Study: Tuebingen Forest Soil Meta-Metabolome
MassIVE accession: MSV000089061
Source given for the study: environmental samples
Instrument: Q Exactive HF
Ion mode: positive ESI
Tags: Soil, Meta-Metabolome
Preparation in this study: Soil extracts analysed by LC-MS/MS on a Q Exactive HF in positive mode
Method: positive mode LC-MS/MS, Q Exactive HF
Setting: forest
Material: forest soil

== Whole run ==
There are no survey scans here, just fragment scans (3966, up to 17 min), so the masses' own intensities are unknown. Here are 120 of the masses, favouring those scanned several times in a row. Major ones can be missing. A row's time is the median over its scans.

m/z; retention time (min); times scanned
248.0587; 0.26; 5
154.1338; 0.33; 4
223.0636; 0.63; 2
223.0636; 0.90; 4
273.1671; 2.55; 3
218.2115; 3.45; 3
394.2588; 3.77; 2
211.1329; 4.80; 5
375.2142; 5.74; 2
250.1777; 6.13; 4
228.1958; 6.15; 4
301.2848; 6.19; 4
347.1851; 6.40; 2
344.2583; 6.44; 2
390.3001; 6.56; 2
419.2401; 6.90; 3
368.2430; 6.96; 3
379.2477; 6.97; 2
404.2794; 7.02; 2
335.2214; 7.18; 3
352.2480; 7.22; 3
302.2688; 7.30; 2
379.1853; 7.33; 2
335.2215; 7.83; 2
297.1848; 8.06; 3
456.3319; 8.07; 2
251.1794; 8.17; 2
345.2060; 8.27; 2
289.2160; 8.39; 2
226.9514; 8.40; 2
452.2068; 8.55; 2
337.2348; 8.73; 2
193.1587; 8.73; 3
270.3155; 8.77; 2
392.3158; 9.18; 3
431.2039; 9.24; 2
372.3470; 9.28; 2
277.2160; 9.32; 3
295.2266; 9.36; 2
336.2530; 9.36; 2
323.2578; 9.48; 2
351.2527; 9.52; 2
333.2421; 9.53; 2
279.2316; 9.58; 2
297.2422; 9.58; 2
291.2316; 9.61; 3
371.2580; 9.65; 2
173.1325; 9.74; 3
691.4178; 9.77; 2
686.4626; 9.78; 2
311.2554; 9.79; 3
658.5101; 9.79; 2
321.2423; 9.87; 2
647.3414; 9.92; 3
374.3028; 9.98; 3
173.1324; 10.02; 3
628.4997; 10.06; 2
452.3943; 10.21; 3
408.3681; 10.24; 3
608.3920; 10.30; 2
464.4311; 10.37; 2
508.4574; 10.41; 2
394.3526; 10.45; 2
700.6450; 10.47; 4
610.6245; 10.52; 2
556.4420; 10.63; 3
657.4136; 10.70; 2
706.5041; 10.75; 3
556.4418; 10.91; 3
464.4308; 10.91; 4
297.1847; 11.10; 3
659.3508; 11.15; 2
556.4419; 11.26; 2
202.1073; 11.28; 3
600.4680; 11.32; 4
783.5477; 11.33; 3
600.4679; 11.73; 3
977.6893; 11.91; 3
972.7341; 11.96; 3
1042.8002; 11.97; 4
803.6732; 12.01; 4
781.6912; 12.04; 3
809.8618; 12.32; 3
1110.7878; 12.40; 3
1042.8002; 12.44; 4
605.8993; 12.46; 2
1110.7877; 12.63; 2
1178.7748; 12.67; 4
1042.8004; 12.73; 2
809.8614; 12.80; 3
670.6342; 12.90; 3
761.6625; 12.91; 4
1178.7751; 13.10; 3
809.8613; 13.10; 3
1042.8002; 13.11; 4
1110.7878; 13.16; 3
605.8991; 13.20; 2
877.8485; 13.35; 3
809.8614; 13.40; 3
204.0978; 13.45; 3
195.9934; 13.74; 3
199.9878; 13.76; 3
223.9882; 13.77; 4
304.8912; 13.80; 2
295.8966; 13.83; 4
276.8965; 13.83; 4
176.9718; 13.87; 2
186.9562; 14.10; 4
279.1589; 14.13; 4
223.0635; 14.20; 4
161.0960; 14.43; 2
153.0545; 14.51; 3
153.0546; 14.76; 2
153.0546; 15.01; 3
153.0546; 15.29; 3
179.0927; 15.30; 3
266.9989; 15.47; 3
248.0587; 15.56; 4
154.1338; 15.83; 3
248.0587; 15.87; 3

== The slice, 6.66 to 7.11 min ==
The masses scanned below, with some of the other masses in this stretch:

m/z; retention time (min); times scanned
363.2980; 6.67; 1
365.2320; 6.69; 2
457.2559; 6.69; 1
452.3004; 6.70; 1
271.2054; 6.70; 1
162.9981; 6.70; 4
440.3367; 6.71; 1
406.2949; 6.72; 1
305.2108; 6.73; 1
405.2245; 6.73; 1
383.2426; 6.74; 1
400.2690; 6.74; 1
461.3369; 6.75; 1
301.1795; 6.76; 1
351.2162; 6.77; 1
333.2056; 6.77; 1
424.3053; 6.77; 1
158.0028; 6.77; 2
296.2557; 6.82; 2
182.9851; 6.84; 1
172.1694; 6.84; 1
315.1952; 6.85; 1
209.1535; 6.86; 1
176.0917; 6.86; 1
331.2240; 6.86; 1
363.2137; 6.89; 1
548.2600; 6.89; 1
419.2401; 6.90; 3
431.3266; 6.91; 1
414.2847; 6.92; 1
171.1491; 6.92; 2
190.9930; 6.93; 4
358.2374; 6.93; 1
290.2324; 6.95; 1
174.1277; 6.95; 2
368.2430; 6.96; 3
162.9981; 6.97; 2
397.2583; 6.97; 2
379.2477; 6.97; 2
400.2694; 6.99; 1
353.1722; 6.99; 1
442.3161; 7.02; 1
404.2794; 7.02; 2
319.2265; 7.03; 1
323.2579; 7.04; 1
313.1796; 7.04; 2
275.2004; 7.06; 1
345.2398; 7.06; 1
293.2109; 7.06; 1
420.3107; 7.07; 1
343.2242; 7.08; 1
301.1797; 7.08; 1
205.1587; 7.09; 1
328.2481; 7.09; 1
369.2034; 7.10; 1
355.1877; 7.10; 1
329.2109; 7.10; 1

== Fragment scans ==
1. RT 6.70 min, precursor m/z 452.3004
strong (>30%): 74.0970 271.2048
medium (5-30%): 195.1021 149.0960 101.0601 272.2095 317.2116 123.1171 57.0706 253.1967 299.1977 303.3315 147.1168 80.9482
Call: Composition C25H42NO6+; not identified further. (p = 0.95). Class: Prenol lipids.
Peak assignments: 57.0706 C4H9+; 101.0601 C5H9O2+; 123.1171 C9H15+; 147.1168 C11H15+; 149.0960 C10H13O+; 195.1021 C11H15O3+; 317.2116 C20H29O3+ loss of C5H13NO3

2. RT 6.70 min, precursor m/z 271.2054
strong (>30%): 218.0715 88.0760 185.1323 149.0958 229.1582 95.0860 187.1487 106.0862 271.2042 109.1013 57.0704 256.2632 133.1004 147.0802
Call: Mass differences fit C3H6 to 229.1582. Small ions: 109.1013 C8H13+, 95.0860 C7H11+, 57.0704 C4H9+.

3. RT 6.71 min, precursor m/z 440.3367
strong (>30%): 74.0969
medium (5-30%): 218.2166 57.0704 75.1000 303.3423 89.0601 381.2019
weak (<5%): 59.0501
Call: Tentative composition C25H46NO5+. (p = 0.74).
Peak assignments: 57.0704 C4H9+; 74.0969 C4H12N+
Ranked candidates: octadecyl 3,4,5-trihydroxybenzoate, CCCCCCCCCCCCCCCCCCOC(=O)c1cc(O)c(O)c(O)c1 as [M+NH4]+ 0.07; Panclicin C, CCCCCCCC(CC1OC(=O)C1CCCCCCCC(C)C)OC(=O)CNC=O as [M+H]+ 0.05; not listed 0.88

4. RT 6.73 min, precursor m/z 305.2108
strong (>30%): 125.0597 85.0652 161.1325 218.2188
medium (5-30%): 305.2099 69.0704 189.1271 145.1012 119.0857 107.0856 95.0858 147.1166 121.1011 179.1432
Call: Composition C19H29O3+; not identified further. (p = 1.00).
Peak assignments: 69.0704 C5H9+; 85.0652 C5H9O+; 95.0858 C7H11+; 107.0856 C8H11+ loss of C11H18O3; 119.0857 C9H11+ loss of C10H18O3; 121.1011 C9H13+ loss of C10H16O3; 125.0597 C7H9O2+ loss of C12H20O; 145.1012 C11H13+ loss of C8H16O3; 147.1166 C11H15+ loss of C8H14O3; 161.1325 C12H17+ loss of C7H12O3; 179.1432 C12H19O+ loss of C7H10O2; 189.1271 C13H17O+ loss of C6H12O2; 305.2099 C19H29O3+ precursor

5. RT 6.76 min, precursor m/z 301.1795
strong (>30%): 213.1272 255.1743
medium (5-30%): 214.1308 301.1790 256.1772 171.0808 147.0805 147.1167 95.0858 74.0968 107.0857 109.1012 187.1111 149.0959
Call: Composition C19H25O3+; not identified further. (p = 1.00).
Peak assignments: 95.0858 C7H11+; 107.0857 C8H11+ loss of C11H14O3; 109.1012 C8H13+ loss of C11H12O3; 147.0805 C10H11O+ loss of C9H14O2; 147.1167 C11H15+ loss of C8H10O3; 149.0959 C10H13O+ loss of C9H12O2; 171.0808 C12H11O+ loss of C7H14O2; 187.1111 C13H15O+ loss of C6H10O2; 213.1272 C15H17O+ loss of C4H8O2; 255.1743 C18H23O+ loss of CH2O2; 301.1790 C19H25O3+ precursor

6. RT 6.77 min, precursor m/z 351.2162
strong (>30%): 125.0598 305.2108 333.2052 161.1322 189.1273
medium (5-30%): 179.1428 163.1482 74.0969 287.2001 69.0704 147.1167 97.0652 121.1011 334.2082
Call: Likely formula C20H30O5 ([M+H]+, ion C20H31O5+). (p = 0.93).
Peak assignments: 69.0704 C5H9+; 97.0652 C6H9O+; 121.1011 C9H13+; 125.0598 C7H9O2+; 147.1167 C11H15+; 161.1322 C12H17+ loss of C8H14O5; 163.1482 C12H19+ loss of C8H12O5; 179.1428 C12H19O+ loss of C8H12O4; 189.1273 C13H17O+ loss of C7H14O4; 287.2001 C19H27O2+ loss of CH2O2 + H2O; 305.2108 C19H29O3+ loss of CH2O2

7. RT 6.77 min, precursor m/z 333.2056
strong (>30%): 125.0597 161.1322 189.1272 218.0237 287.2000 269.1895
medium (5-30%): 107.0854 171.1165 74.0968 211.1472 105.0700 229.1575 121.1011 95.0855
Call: Comes out with scan 6, and together they fit one molecule, C20H30O5, as [M+H]+ there and [M+H-H2O]+ here. That would make the ion C20H29O4+.
Peak assignments: 95.0855 C7H11+; 105.0700 C8H9+; 107.0854 C8H11+; 121.1011 C9H13+; 125.0597 C7H9O2+; 161.1322 C12H17+ loss of C8H12O4; 171.1165 C13H15+ loss of C7H14O4; 189.1272 C13H17O+ loss of C7H12O3; 269.1895 C19H25O+ loss of CH2O2 + H2O

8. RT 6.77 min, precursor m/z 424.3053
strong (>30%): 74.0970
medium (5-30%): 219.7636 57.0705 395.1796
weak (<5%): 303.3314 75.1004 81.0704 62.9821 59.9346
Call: Tentative composition C24H42NO5+. (p = 0.57).
Peak assignments: 57.0705 C4H9+; 74.0970 C4H12N+

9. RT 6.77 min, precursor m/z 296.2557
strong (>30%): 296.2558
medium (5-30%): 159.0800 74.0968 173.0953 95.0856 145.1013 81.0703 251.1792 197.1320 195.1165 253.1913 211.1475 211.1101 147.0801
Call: Composition C16H35NNaO2+; not identified further. Another ion of the same compound would help confirm this.

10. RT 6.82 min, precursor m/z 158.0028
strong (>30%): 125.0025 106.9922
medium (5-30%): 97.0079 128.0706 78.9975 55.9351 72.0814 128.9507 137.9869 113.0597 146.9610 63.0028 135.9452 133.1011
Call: No annotation.

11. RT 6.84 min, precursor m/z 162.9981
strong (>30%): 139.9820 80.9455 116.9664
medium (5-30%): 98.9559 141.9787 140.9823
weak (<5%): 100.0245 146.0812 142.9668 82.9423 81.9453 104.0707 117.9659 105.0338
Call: Reads as inorganic or metal-containing ion. (p = 0.80)

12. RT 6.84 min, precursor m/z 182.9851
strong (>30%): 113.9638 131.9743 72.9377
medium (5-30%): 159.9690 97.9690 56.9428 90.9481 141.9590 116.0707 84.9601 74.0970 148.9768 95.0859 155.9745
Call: Reads as inorganic or metal-containing ion. (p = 0.80)

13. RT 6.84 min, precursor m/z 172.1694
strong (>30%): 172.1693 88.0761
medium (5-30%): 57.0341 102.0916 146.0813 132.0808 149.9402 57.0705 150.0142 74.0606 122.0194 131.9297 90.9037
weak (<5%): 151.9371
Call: Likely formula C10H21NO ([M+H]+, ion C10H22NO+). (p = 0.84).
Peak assignments: 57.0341 C3H5O+ loss of C7H17N; 57.0705 C4H9+ loss of C6H13NO; 74.0606 C3H8NO+ loss of C7H14; 88.0761 C4H10NO+ loss of C6H12; 102.0916 C5H12NO+ loss of C5H10; 172.1693 C10H22NO+ precursor
Ranked candidates for C10H21NO [M+H]+: Decanamide, CCCCCCCCCC(N)=O 0.14; N-pentylpentanamide, CCCCCNC(=O)CCCC 0.05; not listed 0.81

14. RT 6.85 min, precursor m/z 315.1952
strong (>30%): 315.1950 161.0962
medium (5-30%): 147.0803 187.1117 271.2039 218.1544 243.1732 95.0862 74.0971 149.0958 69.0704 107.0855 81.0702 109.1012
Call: Composition C20H27O3+; not identified further. (p = 1.00).
Peak assignments: 69.0704 C5H9+; 81.0702 C6H9+; 95.0862 C7H11+; 107.0855 C8H11+; 109.1012 C8H13+; 147.0803 C10H11O+ loss of C10H16O2; 149.0958 C10H13O+ loss of C10H14O2; 161.0962 C11H13O+ loss of C9H14O2; 187.1117 C13H15O+ loss of C7H12O2; 315.1950 C20H27O3+ precursor
Ranked candidates for C20H26O3 [M+H]+: 12-Oxograndiflorenic acid, C=C1CC23CCC4C(C)(C(=O)O)CCCC4(C)C2=CC(=O)C1C3 0.06; CC(C)c1ccc2c(c1)C(=O)CC1C(C)(C(=O)O)CCCC21C 0.05; C=CC1(C)C=C2CCC3C(C)(C(=O)O)CCCC3(C)C2=CC1=O (in silico) 0.05; not listed 0.84

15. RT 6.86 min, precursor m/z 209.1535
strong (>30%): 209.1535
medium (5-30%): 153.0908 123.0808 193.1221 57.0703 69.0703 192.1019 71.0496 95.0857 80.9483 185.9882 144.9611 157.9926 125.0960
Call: Mass differences fit C4H8 to 153.0908. Small ions: 125.0960 C8H13O+, 123.0808 C8H11O+, 95.0857 C7H11+, 71.0496 C4H7O+, 69.0703 C5H9+, 57.0703 C4H9+.

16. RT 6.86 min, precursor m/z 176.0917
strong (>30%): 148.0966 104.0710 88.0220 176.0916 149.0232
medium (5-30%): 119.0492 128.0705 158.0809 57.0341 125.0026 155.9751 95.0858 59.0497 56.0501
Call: Likely formula C7H13NO4 ([M+H]+, ion C7H14NO4+). (p = 0.90).
Peak assignments: 56.0501 C3H6N+ loss of C4H8O4; 57.0341 C3H5O+ loss of C4H9NO3; 59.0497 C3H7O+ loss of C4H7NO3; 104.0710 C4H10NO2+ loss of C3H4O2; 128.0705 C6H10NO2+ loss of CH4O2; 148.0966 C6H14NO3+ loss of CO; 158.0809 C7H12NO3+ loss of H2O; 176.0916 C7H14NO4+ precursor
Ranked candidates for C7H13NO4 [M+H]+: Calistegin B2, OC1C2CCC(O)(N2)C(O)C1O 0.10; not listed 0.90

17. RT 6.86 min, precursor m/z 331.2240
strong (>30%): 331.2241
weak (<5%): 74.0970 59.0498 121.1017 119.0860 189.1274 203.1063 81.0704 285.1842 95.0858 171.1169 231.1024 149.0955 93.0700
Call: Tentative composition C19H32NaO3+. Another ion of the same compound would help confirm this. (p = 0.73).
Peak assignments: 59.0498 C3H7O+; 81.0704 C6H9+; 93.0700 C7H9+; 95.0858 C7H11+; 119.0860 C9H11+; 121.1017 C9H13+; 149.0955 C10H13O+ loss of C9H19NaO2; 171.1169 C13H15+; 189.1274 C13H17O+; 331.2241 C19H32NaO3+ precursor

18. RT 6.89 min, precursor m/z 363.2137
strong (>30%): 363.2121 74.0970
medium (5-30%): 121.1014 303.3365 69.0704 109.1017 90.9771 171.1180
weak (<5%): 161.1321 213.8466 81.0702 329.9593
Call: Small ions: 121.1014 C9H13+, 109.1017 C8H13+, 81.0702 C6H9+, 74.0970 C4H12N+, 69.0704 C5H9+.

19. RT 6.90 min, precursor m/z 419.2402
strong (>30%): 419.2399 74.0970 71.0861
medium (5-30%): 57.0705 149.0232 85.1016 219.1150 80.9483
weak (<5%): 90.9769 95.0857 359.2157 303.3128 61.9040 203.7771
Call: Tentative composition C22H36NaO6+. (p = 0.51).
Peak assignments: 57.0705 C4H9+; 71.0861 C5H11+; 85.1016 C6H13+; 95.0857 C7H11+; 149.0232 C8H5O3+; 419.2399 C22H36NaO6+ precursor

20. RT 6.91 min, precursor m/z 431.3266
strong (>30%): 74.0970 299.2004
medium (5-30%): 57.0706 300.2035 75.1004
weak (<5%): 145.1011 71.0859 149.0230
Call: Tentative composition C26H43N2O3+. Another ion of the same compound would help confirm this. (p = 0.51).
Peak assignments: 57.0706 C4H9+; 74.0970 C4H12N+; 299.2004 C20H27O2+ loss of C6H16N2O

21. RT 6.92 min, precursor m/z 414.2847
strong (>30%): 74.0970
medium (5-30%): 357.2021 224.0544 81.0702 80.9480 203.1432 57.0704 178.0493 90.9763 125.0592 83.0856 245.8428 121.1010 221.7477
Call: Tentative composition C22H40NO6+. This scan alone may not settle the call. (p = 0.80).
Peak assignments: 57.0704 C4H9+; 81.0702 C6H9+; 83.0856 C6H11+; 121.1010 C9H13+; 125.0592 C7H9O2+; 178.0493 C9H8NO3+; 203.1432 C14H19O+

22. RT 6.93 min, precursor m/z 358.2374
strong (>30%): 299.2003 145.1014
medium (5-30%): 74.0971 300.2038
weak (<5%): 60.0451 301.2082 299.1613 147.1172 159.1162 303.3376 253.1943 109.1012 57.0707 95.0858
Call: Tentative composition C22H32NO3+. (p = 0.88).
Peak assignments: 60.0451 C2H6NO+; 74.0971 C4H12N+; 145.1014 C11H13+; 147.1172 C11H15+; 299.2003 C20H27O2+ loss of C2H5NO

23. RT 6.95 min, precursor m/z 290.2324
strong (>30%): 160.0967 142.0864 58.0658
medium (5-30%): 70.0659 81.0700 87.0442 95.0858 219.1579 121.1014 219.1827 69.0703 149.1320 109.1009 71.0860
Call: Composition C15H32NO4+; not identified further. (p = 0.95).
Peak assignments: 69.0703 C5H9+; 71.0860 C5H11+; 81.0700 C6H9+; 87.0442 C4H7O2+; 95.0858 C7H11+; 109.1009 C8H13+; 121.1014 C9H13+; 149.1320 C11H17+; 160.0967 C7H14NO3+ loss of C8H18O

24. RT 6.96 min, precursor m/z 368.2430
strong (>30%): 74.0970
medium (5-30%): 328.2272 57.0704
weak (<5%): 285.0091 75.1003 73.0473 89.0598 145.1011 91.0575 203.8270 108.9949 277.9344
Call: Tentative composition C20H34NO5+. (p = 0.85).
Peak assignments: 57.0704 C4H9+; 74.0970 C4H12N+

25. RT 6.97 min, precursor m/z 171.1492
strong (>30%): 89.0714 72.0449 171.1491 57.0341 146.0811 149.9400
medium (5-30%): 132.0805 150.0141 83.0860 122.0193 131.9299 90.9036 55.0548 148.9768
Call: Likely formula C9H18N2O ([M+H]+, ion C9H19N2O+). (p = 0.97).
Peak assignments: 55.0548 C4H7+ loss of C5H12N2O; 57.0341 C3H5O+ loss of C6H14N2; 72.0449 C3H6NO+ loss of C6H13N; 83.0860 C6H11+ loss of C3H8N2O; 89.0714 C3H9N2O+ loss of C6H10; 171.1491 C9H19N2O+ precursor

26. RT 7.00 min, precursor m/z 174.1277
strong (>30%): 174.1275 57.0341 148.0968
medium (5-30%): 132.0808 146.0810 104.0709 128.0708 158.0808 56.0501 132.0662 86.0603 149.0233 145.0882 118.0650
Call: Tentative composition C12H16N+. Much of the strong signal is not assigned to this ion.

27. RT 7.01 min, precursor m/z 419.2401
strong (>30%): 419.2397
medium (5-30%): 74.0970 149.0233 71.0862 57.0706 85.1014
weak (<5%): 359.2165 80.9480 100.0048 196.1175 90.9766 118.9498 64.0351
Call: Tentative composition C22H36NaO6+. (p = 0.51).
Peak assignments: 57.0706 C4H9+; 71.0862 C5H11+; 85.1014 C6H13+; 149.0233 C8H5O3+; 419.2397 C22H36NaO6+ precursor

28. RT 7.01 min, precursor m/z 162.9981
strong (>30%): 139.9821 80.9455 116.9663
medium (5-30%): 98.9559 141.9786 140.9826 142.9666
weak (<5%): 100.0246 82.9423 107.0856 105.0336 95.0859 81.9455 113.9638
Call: Reads as inorganic or metal-containing ion. (p = 0.80)

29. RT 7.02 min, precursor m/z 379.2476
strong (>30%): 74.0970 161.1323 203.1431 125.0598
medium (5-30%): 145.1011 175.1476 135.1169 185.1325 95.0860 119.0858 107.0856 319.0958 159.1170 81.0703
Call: Likely formula C22H34O5 ([M+H]+, ion C22H35O5+). (p = 0.85).
Peak assignments: 81.0703 C6H9+; 95.0860 C7H11+; 107.0856 C8H11+; 119.0858 C9H11+; 125.0598 C7H9O2+; 135.1169 C10H15+; 145.1011 C11H13+; 159.1170 C12H15+; 161.1323 C12H17+; 175.1476 C13H19+; 185.1325 C14H17+ loss of C8H18O5; 203.1431 C14H19O+ loss of C8H16O4
Ranked candidates for C22H34O5 [M+H]+: Pleuromutilin, C=CC1(C)CC(OC(=O)CO)C2(C)C(C)CCC3(CCC(=O)C32)C(C)C1O 0.40; 1,9-dideoxyforskolin, C=CC1(C)CC(=O)C2C3(C)CCCC(C)(C)C3C(O)C(OC(C)=O)C2(C)O1 0.10; CC(=O)OCC1=CC(=O)CC2C1(C)CCC(C)C2(C)CCC(C)CC(=O)O 0.08; not listed 0.42

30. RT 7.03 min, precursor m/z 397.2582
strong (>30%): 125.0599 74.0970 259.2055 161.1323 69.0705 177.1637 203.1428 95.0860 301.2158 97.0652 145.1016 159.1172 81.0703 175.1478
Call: Tentative composition C22H37O6+. Another ion of the same compound would help confirm this. (p = 0.72).
Peak assignments: 69.0705 C5H9+; 81.0703 C6H9+; 95.0860 C7H11+; 97.0652 C6H9O+; 125.0599 C7H9O2+; 145.1016 C11H13+; 159.1172 C12H15+; 161.1323 C12H17+; 175.1478 C13H19+; 177.1637 C13H21+; 203.1428 C14H19O+ loss of C8H18O5; 259.2055 C18H27O+ loss of C4H10O5; 301.2158 C20H29O2+

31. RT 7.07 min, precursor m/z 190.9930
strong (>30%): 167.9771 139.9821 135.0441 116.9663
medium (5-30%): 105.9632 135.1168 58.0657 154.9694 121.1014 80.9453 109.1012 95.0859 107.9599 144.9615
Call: Reads as inorganic or metal-containing ion. (p = 0.80)

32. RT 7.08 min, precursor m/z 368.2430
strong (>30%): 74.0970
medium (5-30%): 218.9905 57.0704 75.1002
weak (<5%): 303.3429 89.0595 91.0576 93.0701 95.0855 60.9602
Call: Tentative composition C20H34NO5+. (p = 0.85).
Peak assignments: 57.0704 C4H9+; 74.0970 C4H12N+

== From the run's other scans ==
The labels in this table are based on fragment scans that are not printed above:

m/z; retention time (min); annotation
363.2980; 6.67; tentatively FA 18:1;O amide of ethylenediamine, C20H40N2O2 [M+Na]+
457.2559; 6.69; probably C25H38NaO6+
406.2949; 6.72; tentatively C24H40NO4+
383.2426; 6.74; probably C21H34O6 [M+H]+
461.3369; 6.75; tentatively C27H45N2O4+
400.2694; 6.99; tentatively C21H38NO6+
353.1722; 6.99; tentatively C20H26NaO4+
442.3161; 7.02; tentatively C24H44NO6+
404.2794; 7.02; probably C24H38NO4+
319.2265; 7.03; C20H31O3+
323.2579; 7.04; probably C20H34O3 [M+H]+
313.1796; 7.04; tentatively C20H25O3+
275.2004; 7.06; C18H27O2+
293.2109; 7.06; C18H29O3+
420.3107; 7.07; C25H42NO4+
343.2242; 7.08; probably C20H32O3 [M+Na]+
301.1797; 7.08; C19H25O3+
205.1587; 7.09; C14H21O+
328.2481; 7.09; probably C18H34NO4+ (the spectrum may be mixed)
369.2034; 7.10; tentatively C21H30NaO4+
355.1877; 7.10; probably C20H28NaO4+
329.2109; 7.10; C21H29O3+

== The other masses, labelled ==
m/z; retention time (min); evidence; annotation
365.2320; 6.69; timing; probably [M+H-H2O]+ of the molecule that gives 383.2426 (C21H34O6)
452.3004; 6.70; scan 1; C25H42NO6+
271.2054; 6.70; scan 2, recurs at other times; not assigned (perhaps background, or a peak's tail)
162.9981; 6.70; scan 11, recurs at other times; probably an inorganic or metal-containing ion (perhaps background, or a peak's tail)
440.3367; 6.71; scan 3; tentatively C25H46NO5+
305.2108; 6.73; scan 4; C19H29O3+
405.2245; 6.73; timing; probably [M+Na]+ of the molecule that gives 383.2426 (C21H34O6)
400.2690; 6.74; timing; probably [M+NH4]+ of the molecule that gives 383.2426 (C21H34O6)
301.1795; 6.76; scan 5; C19H25O3+
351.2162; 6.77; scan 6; probably C20H30O5 [M+H]+
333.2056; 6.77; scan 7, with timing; probably [M+H-H2O]+ of the molecule that gives 351.2162 (C20H30O5)
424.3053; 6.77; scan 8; tentatively C24H42NO5+
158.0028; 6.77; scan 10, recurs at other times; not assigned (perhaps background, or a peak's tail)
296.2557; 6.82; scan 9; probably C16H35NNaO2+
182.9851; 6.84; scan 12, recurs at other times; probably an inorganic or metal-containing ion (perhaps background, or a peak's tail)
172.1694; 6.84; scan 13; probably C10H21NO [M+H]+
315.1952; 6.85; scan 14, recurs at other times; C20H27O3+ (perhaps background, or a peak's tail)
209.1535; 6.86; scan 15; not assigned
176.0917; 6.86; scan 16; probably C7H13NO4 [M+H]+
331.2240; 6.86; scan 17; tentatively C19H32NaO3+
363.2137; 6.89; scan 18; not assigned
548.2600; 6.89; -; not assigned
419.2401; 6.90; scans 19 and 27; tentatively C22H36NaO6+
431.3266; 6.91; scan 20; tentatively C26H43N2O3+
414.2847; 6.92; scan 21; tentatively C22H40NO6+
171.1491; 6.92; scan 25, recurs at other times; probably C9H18N2O [M+H]+ (perhaps background, or a peak's tail)
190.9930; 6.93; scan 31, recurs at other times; probably an inorganic or metal-containing ion (perhaps background, or a peak's tail)
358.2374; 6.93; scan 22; tentatively C22H32NO3+
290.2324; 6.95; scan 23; C15H32NO4+
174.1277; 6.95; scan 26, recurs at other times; tentatively C12H16N+ (the spectrum may be mixed) (perhaps background, or a peak's tail)
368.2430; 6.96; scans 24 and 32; tentatively C20H34NO5+
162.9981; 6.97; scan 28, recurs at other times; probably an inorganic or metal-containing ion (perhaps background, or a peak's tail)
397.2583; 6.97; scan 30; tentatively C22H37O6+
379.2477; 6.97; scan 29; probably C22H34O5 [M+H]+
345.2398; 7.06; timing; probably [M+Na]+ of the molecule that gives 323.2579 (C20H34O3)

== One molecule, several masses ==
- At 6.74 min, 4 masses probably come from one molecule, C21H34O6: 383.2426 [M+H]+, 405.2245 [M+Na]+, 400.2690 [M+NH4]+ and 365.2320 [M+H-H2O]+.
- At 6.77 min, 2 masses probably come from one molecule, C20H30O5: 351.2162 [M+H]+ and 333.2056 [M+H-H2O]+.
- At 7.04 min, 2 masses probably come from one molecule, C20H34O3: 323.2579 [M+H]+ and 345.2398 [M+Na]+.